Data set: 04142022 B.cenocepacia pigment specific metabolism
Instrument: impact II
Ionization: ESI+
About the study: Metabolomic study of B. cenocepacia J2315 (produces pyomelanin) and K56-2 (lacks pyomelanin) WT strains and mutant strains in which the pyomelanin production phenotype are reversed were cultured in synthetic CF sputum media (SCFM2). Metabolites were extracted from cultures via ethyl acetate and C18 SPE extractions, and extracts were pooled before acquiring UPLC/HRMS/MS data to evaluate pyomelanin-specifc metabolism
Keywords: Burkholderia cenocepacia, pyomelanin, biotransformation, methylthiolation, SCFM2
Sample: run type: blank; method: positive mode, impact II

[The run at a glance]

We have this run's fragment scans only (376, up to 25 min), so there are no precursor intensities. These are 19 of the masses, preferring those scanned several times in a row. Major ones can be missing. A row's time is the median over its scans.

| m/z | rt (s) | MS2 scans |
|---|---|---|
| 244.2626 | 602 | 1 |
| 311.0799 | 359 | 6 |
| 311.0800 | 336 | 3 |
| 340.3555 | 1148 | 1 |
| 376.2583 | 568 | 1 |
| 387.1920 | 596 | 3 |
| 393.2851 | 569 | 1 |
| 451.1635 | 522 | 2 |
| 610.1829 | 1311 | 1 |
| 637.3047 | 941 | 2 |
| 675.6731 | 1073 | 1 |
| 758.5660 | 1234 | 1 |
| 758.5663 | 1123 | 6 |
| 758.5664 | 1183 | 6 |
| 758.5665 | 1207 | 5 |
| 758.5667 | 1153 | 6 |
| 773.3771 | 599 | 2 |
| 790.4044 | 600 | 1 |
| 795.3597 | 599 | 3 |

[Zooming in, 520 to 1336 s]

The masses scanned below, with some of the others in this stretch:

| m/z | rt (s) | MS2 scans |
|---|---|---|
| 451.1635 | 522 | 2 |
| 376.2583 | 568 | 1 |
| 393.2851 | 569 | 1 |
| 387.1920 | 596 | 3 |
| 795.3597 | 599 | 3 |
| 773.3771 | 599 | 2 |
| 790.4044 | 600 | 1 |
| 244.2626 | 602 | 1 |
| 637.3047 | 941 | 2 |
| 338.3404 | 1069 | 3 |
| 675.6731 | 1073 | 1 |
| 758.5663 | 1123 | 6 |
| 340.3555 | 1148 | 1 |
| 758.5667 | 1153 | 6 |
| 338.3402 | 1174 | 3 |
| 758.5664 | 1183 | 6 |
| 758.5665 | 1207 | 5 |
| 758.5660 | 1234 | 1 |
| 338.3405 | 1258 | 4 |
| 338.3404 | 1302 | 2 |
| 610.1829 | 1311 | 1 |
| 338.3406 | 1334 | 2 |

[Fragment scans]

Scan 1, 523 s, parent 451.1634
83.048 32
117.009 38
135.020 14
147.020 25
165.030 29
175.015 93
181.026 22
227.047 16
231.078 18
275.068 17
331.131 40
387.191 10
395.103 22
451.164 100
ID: Best ion formula, uncertain: C19H33O8P2+.
Annotated peaks:
451.164: C19H33O8P2+ precursor
395.103: C15H25O8P2+ (loss of C4H8)
181.026: C5H10O5P+
175.015: C6H8O4P+
165.030: C5H10O4P+
147.020: C5H8O3P+
135.020: C4H8O3P+
83.048: C5H7O+

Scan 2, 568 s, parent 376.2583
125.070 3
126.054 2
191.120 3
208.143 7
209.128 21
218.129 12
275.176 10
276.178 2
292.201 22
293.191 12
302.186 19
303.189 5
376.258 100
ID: [M+H]+ of C21H33N3O3, probably CC(C)(C)C(=O)Nc1cc(NC(=O)C(C)(C)C)cc(NC(=O)C(C)(C)C)c1.
Candidates for C21H33N3O3 [M+H]+, with the chance of each:
CC(C)(C)C(=O)Nc1cc(NC(=O)C(C)(C)C)cc(NC(=O)C(C)(C)C)c1: 0.71
other: 0.29
Annotated peaks:
376.258: C21H34N3O3+ precursor
302.186: C17H24N3O2+ (loss of C4H10O)
292.201: C16H26N3O2+ (loss of C5H8O)
275.176: C16H23N2O2+
218.129: C12H16N3O+
209.128: C11H17N2O2+
208.143: C11H18N3O+
126.054: C6H8NO2+
125.070: C6H9N2O+

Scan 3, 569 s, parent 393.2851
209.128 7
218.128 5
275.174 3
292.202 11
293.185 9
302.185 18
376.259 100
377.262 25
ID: Elutes with scan 2, and together they fit one molecule, C21H33N3O3, as [M+H]+ there and [M+NH4]+ here. [M+NH4]+ of C21H33N3O3; best candidate, uncertain: CC(C)(C)C(=O)Nc1cc(NC(=O)C(C)(C)C)cc(NC(=O)C(C)(C)C)c1.
Candidates for C21H33N3O3 [M+NH4]+, with the chance of each:
CC(C)(C)C(=O)Nc1cc(NC(=O)C(C)(C)C)cc(NC(=O)C(C)(C)C)c1: 0.67
N-[3,5-bis(2-methylbutanoylamino)phenyl]-2-methylbutanamide, CCC(C)C(=O)Nc1cc(NC(=O)C(C)CC)cc(NC(=O)C(C)CC)c1: 0.05
other: 0.28
Annotated peaks:
376.259: C21H34N3O3+ (loss of NH3)
293.185: C16H25N2O3+
292.202: C16H26N3O2+
218.128: C12H16N3O+
209.128: C11H17N2O2+

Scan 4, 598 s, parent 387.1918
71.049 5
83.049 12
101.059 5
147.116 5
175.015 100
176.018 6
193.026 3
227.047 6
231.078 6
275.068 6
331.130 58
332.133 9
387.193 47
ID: Best ion formula, uncertain: C21H27N2O5+.
Annotated peaks:
387.193: C21H27N2O5+ precursor
331.130: C17H19N2O5+ (loss of C4H8)
275.068: C13H11N2O5+
231.078: C12H11N2O3+
227.047: C12H7N2O3+
147.116: C11H15+
101.059: C5H9O2+
83.049: C5H7O+
71.049: C4H7O+

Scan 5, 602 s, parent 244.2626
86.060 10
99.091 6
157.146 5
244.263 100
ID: Best ion formula, uncertain: C15H34NO+.

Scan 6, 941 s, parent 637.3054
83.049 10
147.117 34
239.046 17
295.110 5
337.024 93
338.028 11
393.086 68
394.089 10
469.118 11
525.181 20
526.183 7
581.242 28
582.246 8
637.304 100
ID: Ion C33H51O8P2+, likely [M+H]+ of C33H50O8P2; structure open. Likely class: Organic phosphoric acids and derivatives.
Candidates for C33H50O8P2 [M+H]+, with the chance of each:
CC(C)(C)c1ccc(OP2(=O)OCC3(CO2)COP(=O)(Oc2ccc(C(C)(C)C)cc2C(C)(C)C)OC3)c(C(C)(C)C)c1: 0.48
other: 0.52
Annotated peaks:
637.304: C33H51O8P2+ precursor
581.242: C29H43O8P2+ (loss of C4H8)
525.181: C25H35O8P2+
469.118: C21H27O8P2+
393.086: C15H23O8P2+
239.046: C11H12O4P+
147.117: C11H15+
83.049: C5H7O+

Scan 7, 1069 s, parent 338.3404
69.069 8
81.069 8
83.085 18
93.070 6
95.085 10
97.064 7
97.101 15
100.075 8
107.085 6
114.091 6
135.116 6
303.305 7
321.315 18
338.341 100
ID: Ion C22H44NO+, likely [M+H]+ of C22H43NO; structure open.
Annotated peaks:
338.341: C22H44NO+ precursor
321.315: C22H41O+ (loss of NH3)
303.305: C22H39+ (loss of H2O + NH3)
135.116: C10H15+
114.091: C6H12NO+
107.085: C8H11+
100.075: C5H10NO+
97.101: C7H13+
97.064: C6H9O+
95.085: C7H11+
93.070: C7H9+
83.085: C6H11+
81.069: C6H9+
69.069: C5H9+

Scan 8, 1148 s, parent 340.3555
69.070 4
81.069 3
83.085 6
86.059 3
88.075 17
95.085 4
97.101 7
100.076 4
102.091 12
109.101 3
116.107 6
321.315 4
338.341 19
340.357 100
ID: Composition C22H46NO+; not identified further.
Annotated peaks:
340.357: C22H46NO+ precursor
116.107: C6H14NO+
109.101: C8H13+
102.091: C5H12NO+
100.076: C5H10NO+
97.101: C7H13+
95.085: C7H11+
88.075: C4H10NO+
86.059: C4H8NO+
83.085: C6H11+
81.069: C6H9+
69.070: C5H9+

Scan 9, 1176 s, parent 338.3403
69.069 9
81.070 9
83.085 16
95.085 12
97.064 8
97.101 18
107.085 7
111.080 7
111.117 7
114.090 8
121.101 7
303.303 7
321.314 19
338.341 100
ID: Ion C22H44NO+, likely [M+H]+ of C22H43NO; structure open.
Annotated peaks:
338.341: C22H44NO+ precursor
321.314: C22H41O+ (loss of NH3)
303.303: C22H39+ (loss of H2O + NH3)
121.101: C9H13+
114.090: C6H12NO+
111.117: C8H15+
111.080: C7H11O+
107.085: C8H11+
97.101: C7H13+
97.064: C6H9O+
95.085: C7H11+
83.085: C6H11+
81.070: C6H9+
69.069: C5H9+

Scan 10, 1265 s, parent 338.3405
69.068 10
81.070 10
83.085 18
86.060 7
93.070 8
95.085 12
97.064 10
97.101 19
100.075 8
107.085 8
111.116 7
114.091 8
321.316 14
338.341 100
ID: Ion C22H44NO+, likely [M+H]+ of C22H43NO; structure open. Likely class: Fatty Acyls.
Annotated peaks:
338.341: C22H44NO+ precursor
321.316: C22H41O+ (loss of NH3)
114.091: C6H12NO+
111.116: C8H15+
107.085: C8H11+
100.075: C5H10NO+
97.101: C7H13+
97.064: C6H9O+
95.085: C7H11+
93.070: C7H9+
86.060: C4H8NO+
83.085: C6H11+
81.070: C6H9+
69.068: C5H9+

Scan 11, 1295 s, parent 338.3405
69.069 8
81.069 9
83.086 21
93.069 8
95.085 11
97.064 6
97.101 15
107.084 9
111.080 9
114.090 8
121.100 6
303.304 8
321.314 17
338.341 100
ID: Ion C22H44NO+, likely [M+H]+ of C22H43NO; structure open. Likely class: Fatty Acyls.
Annotated peaks:
338.341: C22H44NO+ precursor
321.314: C22H41O+ (loss of NH3)
303.304: C22H39+ (loss of H2O + NH3)
121.100: C9H13+
114.090: C6H12NO+
111.080: C7H11O+
107.084: C8H11+
97.101: C7H13+
97.064: C6H9O+
95.085: C7H11+
93.069: C7H9+
83.086: C6H11+
81.069: C6H9+
69.069: C5H9+

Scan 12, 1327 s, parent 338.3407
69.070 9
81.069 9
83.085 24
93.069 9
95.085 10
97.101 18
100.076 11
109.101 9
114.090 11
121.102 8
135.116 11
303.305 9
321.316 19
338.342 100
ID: Ion C22H44NO+, likely [M+H]+ of C22H43NO; structure open. Likely class: Fatty Acyls.
Annotated peaks:
338.342: C22H44NO+ precursor
321.316: C22H41O+ (loss of NH3)
303.305: C22H39+ (loss of H2O + NH3)
135.116: C10H15+
121.102: C9H13+
114.090: C6H12NO+
109.101: C8H13+
100.076: C5H10NO+
97.101: C7H13+
95.085: C7H11+
93.069: C7H9+
83.085: C6H11+
81.069: C6H9+
69.070: C5H9+

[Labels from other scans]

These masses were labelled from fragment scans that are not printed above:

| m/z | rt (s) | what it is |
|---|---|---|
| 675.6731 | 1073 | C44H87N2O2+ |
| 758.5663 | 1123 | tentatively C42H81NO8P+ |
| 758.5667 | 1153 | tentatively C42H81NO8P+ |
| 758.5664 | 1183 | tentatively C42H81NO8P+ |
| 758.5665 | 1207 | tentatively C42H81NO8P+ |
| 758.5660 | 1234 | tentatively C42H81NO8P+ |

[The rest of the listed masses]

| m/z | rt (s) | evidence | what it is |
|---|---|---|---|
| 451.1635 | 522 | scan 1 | tentatively C19H33O8P2+ |
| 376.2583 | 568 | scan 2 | likely CC(C)(C)C(=O)Nc1cc(NC(=O)C(C)(C)C)cc(NC(=O)C(C)(C)C)c1, C21H33N3O3 [M+H]+, usually a lab contaminant |
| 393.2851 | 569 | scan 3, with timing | probably [M+NH4]+ of the molecule that gives 376.2583 (C21H33N3O3), usually a lab contaminant |
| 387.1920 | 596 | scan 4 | tentatively C21H27N2O5+ |
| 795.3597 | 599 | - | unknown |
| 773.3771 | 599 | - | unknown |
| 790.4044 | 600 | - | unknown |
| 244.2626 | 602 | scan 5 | tentatively C15H34NO+ |
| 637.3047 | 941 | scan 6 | probably C33H50O8P2 [M+H]+ |
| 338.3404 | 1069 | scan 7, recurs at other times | probably C22H43NO [M+H]+ (perhaps background, or a peak's tail) |
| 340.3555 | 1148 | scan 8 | C22H46NO+ |
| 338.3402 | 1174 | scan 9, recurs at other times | probably C22H43NO [M+H]+ (perhaps background, or a peak's tail) |
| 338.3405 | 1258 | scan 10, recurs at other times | probably C22H43NO [M+H]+ (perhaps background, or a peak's tail) |
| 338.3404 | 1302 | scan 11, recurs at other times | probably C22H43NO [M+H]+ (perhaps background, or a peak's tail) |
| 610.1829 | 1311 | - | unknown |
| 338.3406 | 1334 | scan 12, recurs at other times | probably C22H43NO [M+H]+ (perhaps background, or a peak's tail) |

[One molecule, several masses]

- At 568 s, 2 masses probably come from one molecule, likely CC(C)(C)C(=O)Nc1cc(NC(=O)C(C)(C)C)cc(NC(=O)C(C)(C)C)c1 (C21H33N3O3), usually a lab contaminant: 376.2583 [M+H]+ and 393.2851 [M+NH4]+.